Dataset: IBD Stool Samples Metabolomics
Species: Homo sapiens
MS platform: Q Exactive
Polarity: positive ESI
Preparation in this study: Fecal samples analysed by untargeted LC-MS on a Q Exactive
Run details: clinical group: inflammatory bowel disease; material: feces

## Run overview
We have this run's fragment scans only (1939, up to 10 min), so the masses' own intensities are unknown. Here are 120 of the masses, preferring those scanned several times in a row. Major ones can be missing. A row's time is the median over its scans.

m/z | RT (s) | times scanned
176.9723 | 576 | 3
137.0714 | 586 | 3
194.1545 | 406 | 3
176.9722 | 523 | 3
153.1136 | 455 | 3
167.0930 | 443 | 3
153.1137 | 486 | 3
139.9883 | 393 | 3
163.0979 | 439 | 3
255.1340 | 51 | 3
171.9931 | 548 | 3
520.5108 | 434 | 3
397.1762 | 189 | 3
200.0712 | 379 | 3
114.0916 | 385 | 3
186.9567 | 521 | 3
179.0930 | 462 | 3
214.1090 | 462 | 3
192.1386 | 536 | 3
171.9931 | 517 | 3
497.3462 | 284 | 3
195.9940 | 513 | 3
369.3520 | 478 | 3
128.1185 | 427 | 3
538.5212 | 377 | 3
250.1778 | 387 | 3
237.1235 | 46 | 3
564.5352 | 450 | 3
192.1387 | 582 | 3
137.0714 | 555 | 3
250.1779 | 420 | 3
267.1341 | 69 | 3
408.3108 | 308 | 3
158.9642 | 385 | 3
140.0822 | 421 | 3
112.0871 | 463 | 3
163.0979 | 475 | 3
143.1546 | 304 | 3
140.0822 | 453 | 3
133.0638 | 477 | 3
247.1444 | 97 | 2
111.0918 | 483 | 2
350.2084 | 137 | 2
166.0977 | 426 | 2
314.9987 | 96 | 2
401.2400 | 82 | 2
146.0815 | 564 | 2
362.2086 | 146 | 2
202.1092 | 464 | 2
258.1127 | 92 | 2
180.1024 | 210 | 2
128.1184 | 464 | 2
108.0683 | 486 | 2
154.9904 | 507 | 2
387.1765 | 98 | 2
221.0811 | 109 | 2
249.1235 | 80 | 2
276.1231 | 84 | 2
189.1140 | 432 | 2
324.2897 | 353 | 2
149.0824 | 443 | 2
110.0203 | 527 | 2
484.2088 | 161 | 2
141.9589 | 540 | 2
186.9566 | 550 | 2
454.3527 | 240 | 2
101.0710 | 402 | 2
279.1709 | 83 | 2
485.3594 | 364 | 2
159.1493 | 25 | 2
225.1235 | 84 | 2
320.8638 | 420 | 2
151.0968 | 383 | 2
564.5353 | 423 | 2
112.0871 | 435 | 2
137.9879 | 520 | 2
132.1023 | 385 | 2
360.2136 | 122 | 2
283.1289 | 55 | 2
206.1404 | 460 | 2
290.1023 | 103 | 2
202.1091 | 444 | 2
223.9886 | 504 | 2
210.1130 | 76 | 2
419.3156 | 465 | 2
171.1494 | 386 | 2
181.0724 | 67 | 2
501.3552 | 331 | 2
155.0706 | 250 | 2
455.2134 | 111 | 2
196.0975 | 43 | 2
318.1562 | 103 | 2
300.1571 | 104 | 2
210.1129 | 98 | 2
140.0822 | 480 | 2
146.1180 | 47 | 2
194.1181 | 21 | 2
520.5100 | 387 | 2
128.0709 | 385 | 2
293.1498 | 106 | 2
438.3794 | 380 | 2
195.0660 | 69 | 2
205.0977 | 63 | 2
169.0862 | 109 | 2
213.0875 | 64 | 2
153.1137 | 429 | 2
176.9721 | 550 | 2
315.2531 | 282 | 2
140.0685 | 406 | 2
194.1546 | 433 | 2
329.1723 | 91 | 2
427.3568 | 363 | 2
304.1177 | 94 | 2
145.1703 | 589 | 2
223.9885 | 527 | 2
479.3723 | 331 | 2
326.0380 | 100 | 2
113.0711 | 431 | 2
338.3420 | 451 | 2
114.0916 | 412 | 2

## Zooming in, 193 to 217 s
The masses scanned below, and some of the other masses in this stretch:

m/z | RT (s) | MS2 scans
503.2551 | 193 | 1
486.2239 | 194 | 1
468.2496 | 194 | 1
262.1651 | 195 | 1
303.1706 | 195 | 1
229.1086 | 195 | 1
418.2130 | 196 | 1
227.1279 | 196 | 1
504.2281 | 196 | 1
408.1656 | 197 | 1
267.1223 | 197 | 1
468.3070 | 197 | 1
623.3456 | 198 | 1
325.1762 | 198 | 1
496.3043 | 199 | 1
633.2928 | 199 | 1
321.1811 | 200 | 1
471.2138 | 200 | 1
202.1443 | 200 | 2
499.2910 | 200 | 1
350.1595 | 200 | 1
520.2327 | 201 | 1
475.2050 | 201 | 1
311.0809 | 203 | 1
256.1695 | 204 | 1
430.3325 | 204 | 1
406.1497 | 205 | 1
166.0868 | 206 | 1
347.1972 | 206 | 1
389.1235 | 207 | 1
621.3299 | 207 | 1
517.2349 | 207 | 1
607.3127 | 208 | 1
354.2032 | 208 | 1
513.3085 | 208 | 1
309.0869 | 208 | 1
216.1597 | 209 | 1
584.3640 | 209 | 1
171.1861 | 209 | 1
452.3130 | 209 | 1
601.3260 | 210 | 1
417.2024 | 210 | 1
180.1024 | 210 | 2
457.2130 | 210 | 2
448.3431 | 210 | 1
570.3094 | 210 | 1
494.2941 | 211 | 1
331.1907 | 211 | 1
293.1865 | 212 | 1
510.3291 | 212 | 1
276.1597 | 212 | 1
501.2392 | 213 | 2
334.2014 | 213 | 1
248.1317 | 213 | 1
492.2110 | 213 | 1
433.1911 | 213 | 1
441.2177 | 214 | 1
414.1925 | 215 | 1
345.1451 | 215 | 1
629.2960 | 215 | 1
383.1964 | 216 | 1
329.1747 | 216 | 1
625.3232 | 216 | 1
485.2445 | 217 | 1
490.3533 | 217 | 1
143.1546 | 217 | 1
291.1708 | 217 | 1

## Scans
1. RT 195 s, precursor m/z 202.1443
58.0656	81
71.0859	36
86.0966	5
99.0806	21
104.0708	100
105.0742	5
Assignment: C10H20NO3+; most likely C10H19NO3 as [M+H]+. No structure assigned. Confidence 0.99. Likely class: Carboxylic acids and derivatives.
Peak formulas, by exact mass: 104.0708 C4H10NO2+ loss of C6H10O; 99.0806 C6H11O+ loss of C4H9NO2; 86.0966 C5H12N+ loss of C5H8O3; 71.0859 C5H11+ loss of C5H9NO3; 58.0656 C3H8N+ loss of C7H12O3

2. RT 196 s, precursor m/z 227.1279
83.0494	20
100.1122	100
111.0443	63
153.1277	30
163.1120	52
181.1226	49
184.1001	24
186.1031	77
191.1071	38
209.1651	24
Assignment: Tentative composition C12H19O4+. Possibly formed in the source. Confidence 0.78.
Peak formulas, by exact mass: 191.1071 C12H15O2+ loss of 2 H2O; 181.1226 C11H17O2+ loss of CH2O2; 163.1120 C11H15O+ loss of CH2O2 + H2O; 153.1277 C10H17O+ loss of C2H2O3; 111.0443 C6H7O2+ loss of C6H12O2; 83.0494 C5H7O+ loss of C7H12O3

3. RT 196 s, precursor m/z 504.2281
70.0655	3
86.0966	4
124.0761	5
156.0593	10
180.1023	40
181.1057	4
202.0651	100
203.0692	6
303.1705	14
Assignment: Low-mass fragments fit 124.0761 C7H10NO+. No confident formula. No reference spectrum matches.

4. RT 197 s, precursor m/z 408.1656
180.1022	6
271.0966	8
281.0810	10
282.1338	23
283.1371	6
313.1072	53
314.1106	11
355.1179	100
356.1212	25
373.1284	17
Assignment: Composition C20H26NO8+; not identified further. Confidence 0.99. Likely class: Phenylpropanoic acids.
Peak formulas, by exact mass: 373.1284 C20H21O7+ loss of H2O + NH3; 355.1179 C20H19O6+ loss of 2 H2O + NH3; 313.1072 C18H17O5+; 282.1338 C14H20NO5+ loss of C6H6O3; 281.0810 C17H13O4+; 271.0966 C16H15O4+ loss of C4H11NO4; 180.1022 C10H14NO2+

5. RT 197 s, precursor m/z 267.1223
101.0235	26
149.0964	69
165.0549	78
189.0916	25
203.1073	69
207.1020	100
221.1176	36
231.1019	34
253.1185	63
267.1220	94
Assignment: Tentative composition C14H19O5+. Confidence 0.79.
Peak formulas, by exact mass: 267.1220 C14H19O5+ precursor; 231.1019 C14H15O3+ loss of 2 H2O; 221.1176 C13H17O3+ loss of CH2O2; 207.1020 C12H15O3+ loss of C2H4O2; 203.1073 C13H15O2+ loss of CH2O2 + H2O; 189.0916 C12H13O2+ loss of C2H6O3; 165.0549 C9H9O3+ loss of C5H10O2; 149.0964 C10H13O+ loss of C4H6O4; 101.0235 C4H5O3+ loss of C10H14O2

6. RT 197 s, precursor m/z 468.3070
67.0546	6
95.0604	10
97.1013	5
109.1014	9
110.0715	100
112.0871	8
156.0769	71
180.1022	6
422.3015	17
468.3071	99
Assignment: C24H42N3O6+; most likely C24H41N3O6 as [M+H]+. No structure assigned. Confidence 0.95.
Peak formulas, by exact mass: 468.3071 C24H42N3O6+ precursor; 422.3015 C23H40N3O4+ loss of CH2O2; 180.1022 C10H14NO2+; 156.0769 C6H10N3O2+; 112.0871 C5H10N3+; 110.0715 C5H8N3+; 109.1014 C8H13+; 97.1013 C7H13+; 95.0604 C5H7N2+; 67.0546 C5H7+

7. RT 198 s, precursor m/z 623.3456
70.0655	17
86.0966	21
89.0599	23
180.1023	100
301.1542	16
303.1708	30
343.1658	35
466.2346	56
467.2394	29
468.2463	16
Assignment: Low-mass fragments fit 89.0599 C4H9O2+, 86.0966 C5H12N+, 70.0655 C4H8N+. Commonly read as 89.0599 (polyethylene glycol unit), 86.0966 (leucine or isoleucine immonium), 70.0655 (proline immonium), though other structures fit. No confident formula. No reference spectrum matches.

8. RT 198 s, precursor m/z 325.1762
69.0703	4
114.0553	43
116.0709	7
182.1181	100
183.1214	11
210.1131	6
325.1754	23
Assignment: Tentative composition C16H25N2O5+. The call may need more than this one scan. Confidence 0.61.
Peak formulas, by exact mass: 325.1754 C16H25N2O5+ precursor; 210.1131 C11H16NO3+ loss of C5H9NO2; 182.1181 C10H16NO2+ loss of C6H9NO3; 116.0709 C5H10NO2+; 114.0553 C5H8NO2+; 69.0703 C5H9+

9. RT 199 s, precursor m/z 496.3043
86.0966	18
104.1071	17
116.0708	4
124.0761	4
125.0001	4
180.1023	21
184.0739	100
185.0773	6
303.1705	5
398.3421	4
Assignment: C23H47NO8P+; most likely C23H46NO8P as [M+H]+. No structure assigned. Confidence 0.93. Likely class: Glycerophospholipids.
Peak formulas, by exact mass: 184.0739 C5H15NO4P+; 180.1023 C10H14NO2+; 125.0001 C2H6O4P+; 116.0708 C5H10NO2+; 104.1071 C5H14NO+; 86.0966 C5H12N+

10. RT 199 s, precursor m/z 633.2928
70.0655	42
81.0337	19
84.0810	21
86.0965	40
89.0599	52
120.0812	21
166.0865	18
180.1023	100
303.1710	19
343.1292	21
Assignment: C34H41N4O8+; most likely C34H40N4O8 as [M+H]+. No structure assigned. Confidence 0.90. Likely class: Tetrapyrroles and derivatives. A better scan would help confirm this.
Peak formulas, by exact mass: 343.1292 C18H19N2O5+; 303.1710 C17H23N2O3+; 180.1023 C10H14NO2+; 166.0865 C9H12NO2+; 120.0812 C8H10N+; 86.0965 C5H12N+; 84.0810 C5H10N+; 81.0337 C5H5O+; 70.0655 C4H8N+

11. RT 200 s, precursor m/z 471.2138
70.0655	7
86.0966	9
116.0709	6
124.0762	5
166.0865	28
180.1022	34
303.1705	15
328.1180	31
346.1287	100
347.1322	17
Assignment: Low-mass fragments fit 124.0762 C7H10NO+, 116.0709 C5H10NO2+, 86.0966 C5H12N+, 70.0655 C4H8N+. Formula candidates: C25H31N2O7+, score 0.13. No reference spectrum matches.

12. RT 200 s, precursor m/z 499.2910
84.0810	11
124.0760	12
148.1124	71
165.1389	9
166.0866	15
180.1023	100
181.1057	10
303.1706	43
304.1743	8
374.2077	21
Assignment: Low-mass fragments fit 165.1389 C10H17N2+, 148.1124 C10H14N+, 124.0760 C7H10NO+, 84.0810 C5H10N+. No confident formula. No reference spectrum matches.

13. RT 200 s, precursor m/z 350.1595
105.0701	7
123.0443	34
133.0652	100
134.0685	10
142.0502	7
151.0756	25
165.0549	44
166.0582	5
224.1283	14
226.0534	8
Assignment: C18H24NO6+; most likely C18H20O6 as [M+NH4]+. No structure assigned. Confidence 0.99.
Peak formulas, by exact mass: 224.1283 C12H18NO3+ loss of C6H6O3; 165.0549 C9H9O3+ loss of C9H15NO3; 151.0756 C9H11O2+ loss of C9H13NO4; 133.0652 C9H9O+; 123.0443 C7H7O2+; 105.0701 C8H9+

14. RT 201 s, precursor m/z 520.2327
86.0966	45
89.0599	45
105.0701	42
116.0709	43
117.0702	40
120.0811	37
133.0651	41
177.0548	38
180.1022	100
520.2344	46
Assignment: Formula candidates: C30H34NO7+, score 0.59. Top candidate: [M+H]+ of C30H33NO7. If C30H34NO7+: peaks explained: 180.1022 C10H14NO2+, 177.0548 C10H9O3+, 133.0651 C9H9O+, 120.0811 C8H10N+, 117.0702 C9H9+, 116.0709 C5H10NO2+, 105.0701 C8H9+, 86.0966 C5H12N+. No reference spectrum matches.

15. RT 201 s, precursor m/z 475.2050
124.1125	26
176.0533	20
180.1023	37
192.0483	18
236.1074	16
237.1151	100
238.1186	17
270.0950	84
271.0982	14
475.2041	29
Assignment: Low-mass fragments fit 124.1125 C8H14N+. No confident formula. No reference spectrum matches.

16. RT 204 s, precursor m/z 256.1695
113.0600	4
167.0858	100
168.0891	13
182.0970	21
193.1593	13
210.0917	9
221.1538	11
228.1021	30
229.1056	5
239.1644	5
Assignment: Composition C17H22NO+; not identified further. Confidence 0.99.
Peak formulas, by exact mass: 182.0970 C13H12N+ loss of C4H10O; 167.0858 C13H11+ loss of C4H11NO

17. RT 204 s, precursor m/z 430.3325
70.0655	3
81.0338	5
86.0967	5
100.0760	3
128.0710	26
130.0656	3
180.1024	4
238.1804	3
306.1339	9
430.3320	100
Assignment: Composition C27H44NO3+; not identified further. Confidence 0.92.
Peak formulas, by exact mass: 430.3320 C27H44NO3+ precursor; 238.1804 C14H24NO2+ loss of C13H20O; 180.1024 C10H14NO2+; 130.0656 C9H8N+; 128.0710 C6H10NO2+; 100.0760 C5H10NO+; 86.0967 C5H12N+; 81.0338 C5H5O+; 70.0655 C4H8N+

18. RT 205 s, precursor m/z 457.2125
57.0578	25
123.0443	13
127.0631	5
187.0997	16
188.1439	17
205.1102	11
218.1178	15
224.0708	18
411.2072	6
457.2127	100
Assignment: Tentative composition C28H29N2O4+. Confidence 0.53.
Peak formulas, by exact mass: 457.2127 C28H29N2O4+ precursor; 411.2072 C27H27N2O2+ loss of CH2O2; 224.0708 C14H10NO2+; 218.1178 C13H16NO2+; 205.1102 C12H15NO2+•; 188.1439 C13H18N+; 187.0997 C12H13NO+•; 123.0443 C7H7O2+

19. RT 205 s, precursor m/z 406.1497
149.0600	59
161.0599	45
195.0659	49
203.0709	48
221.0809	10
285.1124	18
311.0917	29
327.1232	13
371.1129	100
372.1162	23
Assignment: C20H24NO8+; most likely C20H20O8 as [M+NH4]+. No structure assigned. Confidence 0.95.
Peak formulas, by exact mass: 371.1129 C20H19O7+ loss of H2O + NH3; 327.1232 C19H19O5+ loss of CH5NO3; 311.0917 C18H15O5+; 285.1124 C17H17O4+ loss of C3H7NO4; 221.0809 C12H13O4+ loss of C8H11NO4; 203.0709 C12H11O3+; 195.0659 C10H11O4+; 161.0599 C10H9O2+; 149.0600 C9H9O2+

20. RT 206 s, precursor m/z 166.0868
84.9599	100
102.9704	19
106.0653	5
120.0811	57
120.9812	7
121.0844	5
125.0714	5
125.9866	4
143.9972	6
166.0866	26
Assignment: Composition C9H12NO2+; not identified further. Much of the strong signal is not assigned to this ion.

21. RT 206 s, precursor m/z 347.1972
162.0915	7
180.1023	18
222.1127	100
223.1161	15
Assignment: Formula candidates: C19H27N2O4+, score 0.83. Top candidate: [M+H]+ of C19H26N2O4. If C19H27N2O4+: assigned product ions: 222.1127 C12H16NO3+, 180.1023 C10H14NO2+, 162.0915 C10H12NO+. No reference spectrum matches.

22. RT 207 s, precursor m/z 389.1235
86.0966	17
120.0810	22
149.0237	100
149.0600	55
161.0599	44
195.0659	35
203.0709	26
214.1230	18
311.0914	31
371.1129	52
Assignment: Elutes with scan 19, and together they fit one molecule, C20H20O8, as [M+NH4]+ there and [M+H]+ here. Going by this scan only: Losses from the precursor: H2O to 371.1129. Low-mass fragments fit 120.0810 C8H10N+, 86.0966 C5H12N+. Commonly read as 120.0810 (phenylalanine immonium), 86.0966 (leucine or isoleucine immonium), though other structures fit. No confident formula. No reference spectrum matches.

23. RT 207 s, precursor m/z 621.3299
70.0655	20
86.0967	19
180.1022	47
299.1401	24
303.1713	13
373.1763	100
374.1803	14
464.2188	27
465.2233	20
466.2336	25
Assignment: C34H45N4O7+; most likely C34H44N4O7 as [M+H]+. No structure assigned. A better scan would help confirm this. Confidence 0.84.
Peak formulas, by exact mass: 466.2336 C26H32N3O5+ loss of C8H13NO2; 464.2188 C26H30N3O5+ loss of C8H15NO2; 373.1763 C20H25N2O5+; 303.1713 C17H23N2O3+; 299.1401 C17H19N2O3+; 180.1022 C10H14NO2+; 86.0967 C5H12N+; 70.0655 C4H8N+

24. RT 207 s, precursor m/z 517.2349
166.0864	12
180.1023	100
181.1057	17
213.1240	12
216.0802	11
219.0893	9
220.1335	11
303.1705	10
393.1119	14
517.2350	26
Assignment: Formula candidates: C25H38N2NaO6S+, score 0.13. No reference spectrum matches.

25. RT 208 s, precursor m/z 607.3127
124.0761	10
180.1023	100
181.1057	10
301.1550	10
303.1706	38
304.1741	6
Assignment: Tentative composition C33H43N4O7+. Confidence 0.89. Likely class: Tetrapyrroles and derivatives.
Peak formulas, by exact mass: 303.1706 C17H23N2O3+; 301.1550 C17H21N2O3+; 180.1023 C10H14NO2+; 124.0761 C7H10NO+

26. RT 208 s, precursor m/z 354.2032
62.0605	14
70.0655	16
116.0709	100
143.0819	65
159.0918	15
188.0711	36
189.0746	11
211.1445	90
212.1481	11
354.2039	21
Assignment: Tentative composition C17H28N3O5+. The call may need more than this one scan. Confidence 0.52.
Peak formulas, by exact mass: 354.2039 C17H28N3O5+ precursor; 211.1445 C11H19N2O2+ loss of C6H9NO3; 188.0711 C11H10NO2+; 159.0918 C10H11N2+ loss of C7H17NO5; 143.0819 C6H11N2O2+; 116.0709 C5H10NO2+; 70.0655 C4H8N+; 62.0605 C2H8NO+

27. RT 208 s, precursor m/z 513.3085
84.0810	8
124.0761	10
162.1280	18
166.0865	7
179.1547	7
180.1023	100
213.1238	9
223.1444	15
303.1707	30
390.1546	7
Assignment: Low-mass fragments fit 162.1280 C11H16N+, 124.0761 C7H10NO+, 84.0810 C5H10N+. No confident formula. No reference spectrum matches.

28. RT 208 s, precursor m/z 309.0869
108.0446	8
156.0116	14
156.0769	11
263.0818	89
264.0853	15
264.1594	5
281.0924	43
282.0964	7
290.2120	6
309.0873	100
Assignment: [M+H]+ of C17H12N2O4, probably Flazin, O=C(O)c1cc2c([nH]c3ccccc32)c(-c2ccc(CO)o2)n1. Confidence 0.77. Likely class: Harmala alkaloids.
Ranked candidates for C17H12N2O4 [M+H]+: Flazin, O=C(O)c1cc2c([nH]c3ccccc32)c(-c2ccc(CO)o2)n1, p=77%; none of these, p=23%
Peak formulas, by exact mass: 309.0873 C17H13N2O4+ precursor; 281.0924 C16H13N2O3+ loss of CO; 263.0818 C16H11N2O2+ loss of CH2O2; 108.0446 C6H6NO+

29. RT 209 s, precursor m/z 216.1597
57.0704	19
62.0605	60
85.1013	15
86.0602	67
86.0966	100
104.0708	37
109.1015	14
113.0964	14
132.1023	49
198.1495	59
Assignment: C11H22NO3+; most likely C11H21NO3 as [M+H]+. No structure assigned. Confidence 0.87.
Peak formulas, by exact mass: 198.1495 C11H20NO2+ loss of H2O; 132.1023 C6H14NO2+ loss of C5H8O; 113.0964 C7H13O+ loss of C4H9NO2; 109.1015 C8H13+ loss of C3H9NO3; 104.0708 C4H10NO2+ loss of C7H12O; 86.0966 C5H12N+ loss of C6H10O3; 86.0602 C4H8NO+ loss of C7H14O2; 85.1013 C6H13+ loss of C5H9NO3; 62.0605 C2H8NO+ loss of C9H14O2; 57.0704 C4H9+ loss of C7H13NO3

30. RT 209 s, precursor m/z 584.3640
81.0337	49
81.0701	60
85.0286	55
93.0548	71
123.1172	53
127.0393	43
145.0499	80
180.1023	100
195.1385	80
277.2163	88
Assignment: Tentative composition C27H54NO12+. Confidence 0.74.
Peak formulas, by exact mass: 277.2163 C18H29O2+; 195.1385 C12H19O2+; 180.1023 C10H14NO2+; 145.0499 C6H9O4+; 127.0393 C6H7O3+; 123.1172 C9H15+; 93.0548 C3H9O3+; 85.0286 C4H5O2+; 81.0701 C6H9+; 81.0337 C5H5O+

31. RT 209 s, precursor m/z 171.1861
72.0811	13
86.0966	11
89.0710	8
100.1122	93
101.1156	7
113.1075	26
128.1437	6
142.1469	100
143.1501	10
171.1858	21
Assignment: C10H23N2+; most likely C10H22N2 as [M+H]+. No structure assigned. Confidence 0.87.
Ranked candidates for C10H22N2 [M+H]+: N,N,N',N'-tetraethylethene-1,2-diamine, CCN(C=CN(CC)CC)CC, p=17%; none of these, p=83%
Peak formulas, by exact mass: 171.1858 C10H23N2+ precursor; 128.1437 C8H18N+ loss of C2H5N; 113.1075 C6H13N2+ loss of C4H10; 100.1122 C6H14N+ loss of C4H9N; 86.0966 C5H12N+ loss of C5H11N; 72.0811 C4H10N+ loss of C6H13N

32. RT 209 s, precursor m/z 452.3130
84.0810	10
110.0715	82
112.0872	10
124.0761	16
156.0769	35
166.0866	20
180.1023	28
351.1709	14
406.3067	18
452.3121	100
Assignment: C24H42N3O5+; most likely C24H41N3O5 as [M+H]+. No structure assigned. Confidence 0.76.
Ranked candidates for C24H41N3O5 [M+H]+: O=C(O)CCCCCCCCCCCCCCCCC(=O)NC(Cc1cnc[nH]1)C(=O)O (in silico), p=12%; O=C(CCCCCCCC1OC1CCCCCCCCO)NC(Cc1cnc[nH]1)C(=O)O (in silico), p=7%; none of these, p=81%
Peak formulas, by exact mass: 452.3121 C24H42N3O5+ precursor; 406.3067 C23H40N3O3+ loss of CH2O2; 180.1023 C10H14NO2+; 166.0866 C9H12NO2+; 156.0769 C6H10N3O2+; 124.0761 C7H10NO+; 112.0872 C5H10N3+; 110.0715 C5H8N3+; 84.0810 C5H10N+

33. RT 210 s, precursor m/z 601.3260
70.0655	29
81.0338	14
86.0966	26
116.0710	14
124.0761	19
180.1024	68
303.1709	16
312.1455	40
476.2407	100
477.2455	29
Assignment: Low-mass fragments fit 124.0761 C7H10NO+, 116.0710 C5H10NO2+, 86.0966 C5H12N+, 81.0338 C5H5O+, 70.0655 C4H8N+. Commonly read as 86.0966 (leucine or isoleucine immonium), 70.0655 (proline immonium), though other structures fit. No confident formula. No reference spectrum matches.

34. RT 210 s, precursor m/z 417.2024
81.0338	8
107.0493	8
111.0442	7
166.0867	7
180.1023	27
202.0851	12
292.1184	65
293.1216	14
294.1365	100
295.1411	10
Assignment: Low-mass fragments fit 111.0442 C6H7O2+, 107.0493 C7H7O+, 81.0338 C5H5O+. Formula candidates: C22H29N2O6+, score 0.48. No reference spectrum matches.

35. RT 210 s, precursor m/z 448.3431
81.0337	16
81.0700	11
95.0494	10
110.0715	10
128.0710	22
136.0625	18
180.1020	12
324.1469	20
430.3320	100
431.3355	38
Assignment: Tentative composition C27H46NO4+. Confidence 0.89.
Peak formulas, by exact mass: 430.3320 C27H44NO3+ loss of H2O; 180.1020 C10H14NO2+; 128.0710 C6H10NO2+; 95.0494 C6H7O+; 81.0700 C6H9+; 81.0337 C5H5O+

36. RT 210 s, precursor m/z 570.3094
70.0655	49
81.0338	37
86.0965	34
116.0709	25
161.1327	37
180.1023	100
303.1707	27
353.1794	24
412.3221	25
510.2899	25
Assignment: C29H48NO8S+; most likely C29H47NO8S as [M+H]+. No structure assigned. A better scan would help confirm this. Confidence 0.84.
Peak formulas, by exact mass: 510.2899 C27H44NO6S+ loss of C2H4O2; 412.3221 C27H42NO2+ loss of C2H6O6S; 353.1794 C19H29O4S+; 180.1023 C10H14NO2+; 161.1327 C12H17+; 116.0709 C5H10NO2+; 86.0965 C5H12N+; 81.0338 C5H5O+; 70.0655 C4H8N+

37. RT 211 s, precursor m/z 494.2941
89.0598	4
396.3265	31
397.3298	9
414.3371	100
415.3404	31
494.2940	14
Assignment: C27H44NO5S+; most likely C27H43NO5S as [M+H]+. No structure assigned. Confidence 0.81.
Peak formulas, by exact mass: 494.2940 C27H44NO5S+ precursor; 414.3371 C27H44NO2+ loss of SO3; 396.3265 C27H42NO+ loss of H2O4S

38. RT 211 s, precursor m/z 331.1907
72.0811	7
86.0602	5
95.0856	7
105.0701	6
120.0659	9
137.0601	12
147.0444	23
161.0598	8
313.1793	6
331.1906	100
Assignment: Low-mass fragments fit 120.0659 C4H10NO3+, 105.0701 C8H9+, 95.0856 C7H11+, 86.0602 C4H8NO+, 72.0811 C4H10N+. No confident formula. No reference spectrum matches.

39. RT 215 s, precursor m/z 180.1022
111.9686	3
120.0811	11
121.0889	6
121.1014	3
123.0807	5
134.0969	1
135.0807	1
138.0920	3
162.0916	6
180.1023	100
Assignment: Composition C10H14NO2+; not identified further. Possibly formed in the source. Confidence 1.00.
Peak formulas, by exact mass: 180.1023 C10H14NO2+ precursor; 162.0916 C10H12NO+ loss of H2O; 138.0920 C8H12NO+ loss of C2H2O; 135.0807 C9H11O+ loss of CH3NO; 134.0969 C9H12N+ loss of CH2O2; 123.0807 C8H11O+ loss of C2H3NO; 121.1014 C9H13+ loss of CHNO2; 121.0889 C8H11N+•; 120.0811 C8H10N+ loss of C2H4O2

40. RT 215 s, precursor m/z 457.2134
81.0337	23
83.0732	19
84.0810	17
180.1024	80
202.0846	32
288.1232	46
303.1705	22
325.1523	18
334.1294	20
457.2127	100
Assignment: Low-mass fragments fit 84.0810 C5H10N+, 81.0337 C5H5O+. Commonly read as 84.0810 (lysine or pipecolate immonium), though other structures fit. No confident formula. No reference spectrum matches.

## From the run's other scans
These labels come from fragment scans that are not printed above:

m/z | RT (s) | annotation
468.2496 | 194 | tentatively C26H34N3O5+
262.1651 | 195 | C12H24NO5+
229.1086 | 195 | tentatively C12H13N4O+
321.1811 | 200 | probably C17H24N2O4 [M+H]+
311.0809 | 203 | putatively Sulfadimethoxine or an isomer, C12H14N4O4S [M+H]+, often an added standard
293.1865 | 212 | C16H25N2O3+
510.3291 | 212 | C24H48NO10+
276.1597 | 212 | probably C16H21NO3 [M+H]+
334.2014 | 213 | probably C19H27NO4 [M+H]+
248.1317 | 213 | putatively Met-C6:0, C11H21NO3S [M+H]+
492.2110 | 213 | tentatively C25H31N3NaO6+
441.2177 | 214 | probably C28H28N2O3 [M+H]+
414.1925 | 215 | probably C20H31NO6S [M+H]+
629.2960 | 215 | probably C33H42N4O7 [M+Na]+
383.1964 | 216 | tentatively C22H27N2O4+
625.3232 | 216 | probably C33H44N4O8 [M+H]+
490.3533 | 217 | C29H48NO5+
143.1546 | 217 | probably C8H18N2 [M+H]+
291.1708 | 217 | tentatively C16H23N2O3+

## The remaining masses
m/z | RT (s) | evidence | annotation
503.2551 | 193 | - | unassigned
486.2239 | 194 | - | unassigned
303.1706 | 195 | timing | probably [M+H-H2O]+ of the molecule that gives 321.1811 (C17H24N2O4)
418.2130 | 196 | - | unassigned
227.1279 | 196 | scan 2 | tentatively C12H19O4+
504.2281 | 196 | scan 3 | unassigned
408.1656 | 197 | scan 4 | C20H26NO8+
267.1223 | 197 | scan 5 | tentatively C14H19O5+
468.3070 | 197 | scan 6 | probably C24H41N3O6 [M+H]+
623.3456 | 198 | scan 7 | unassigned
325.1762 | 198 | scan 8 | tentatively C16H25N2O5+
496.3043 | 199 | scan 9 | probably C23H46NO8P [M+H]+
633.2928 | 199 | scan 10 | probably C34H40N4O8 [M+H]+
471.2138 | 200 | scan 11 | unassigned
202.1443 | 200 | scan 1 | probably C10H19NO3 [M+H]+
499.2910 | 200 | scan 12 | unassigned
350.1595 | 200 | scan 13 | probably C18H20O6 [M+NH4]+
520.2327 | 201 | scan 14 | unassigned
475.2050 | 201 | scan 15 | unassigned
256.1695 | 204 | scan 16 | C17H22NO+
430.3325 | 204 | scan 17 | C27H44NO3+
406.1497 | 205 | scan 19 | probably C20H20O8 [M+NH4]+
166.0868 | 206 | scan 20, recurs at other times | probably C9H12NO2+ (the spectrum may be mixed) (perhaps background, or a peak's tail)
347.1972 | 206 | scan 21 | unassigned
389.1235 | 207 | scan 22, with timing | probably [M+H]+ of the molecule that gives 406.1497 (C20H20O8)
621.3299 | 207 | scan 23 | probably C34H44N4O7 [M+H]+
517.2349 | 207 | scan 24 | unassigned
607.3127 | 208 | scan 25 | tentatively C33H43N4O7+
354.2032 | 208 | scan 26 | tentatively C17H28N3O5+
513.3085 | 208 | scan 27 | unassigned
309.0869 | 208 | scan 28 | likely Flazin, C17H12N2O4 [M+H]+
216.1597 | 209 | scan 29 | probably C11H21NO3 [M+H]+
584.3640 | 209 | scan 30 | tentatively C27H54NO12+
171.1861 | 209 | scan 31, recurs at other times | probably C10H22N2 [M+H]+ (perhaps background, or a peak's tail)
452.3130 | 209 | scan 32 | probably C24H41N3O5 [M+H]+
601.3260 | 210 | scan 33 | unassigned
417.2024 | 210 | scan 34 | unassigned
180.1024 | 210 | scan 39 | C10H14NO2+
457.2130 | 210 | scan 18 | tentatively C28H29N2O4+
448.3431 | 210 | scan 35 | tentatively C27H46NO4+
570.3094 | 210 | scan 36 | probably C29H47NO8S [M+H]+
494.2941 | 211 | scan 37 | probably C27H43NO5S [M+H]+
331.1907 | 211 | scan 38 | unassigned
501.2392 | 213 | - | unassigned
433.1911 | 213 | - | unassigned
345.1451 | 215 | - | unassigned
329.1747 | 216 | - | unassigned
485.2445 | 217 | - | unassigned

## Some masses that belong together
- At 200 s, 2 masses probably come from one molecule, C17H24N2O4: 321.1811 [M+H]+ and 303.1706 [M+H-H2O]+.
- At 205 s, 2 masses probably come from one molecule, C20H20O8: 406.1497 [M+NH4]+ and 389.1235 [M+H]+.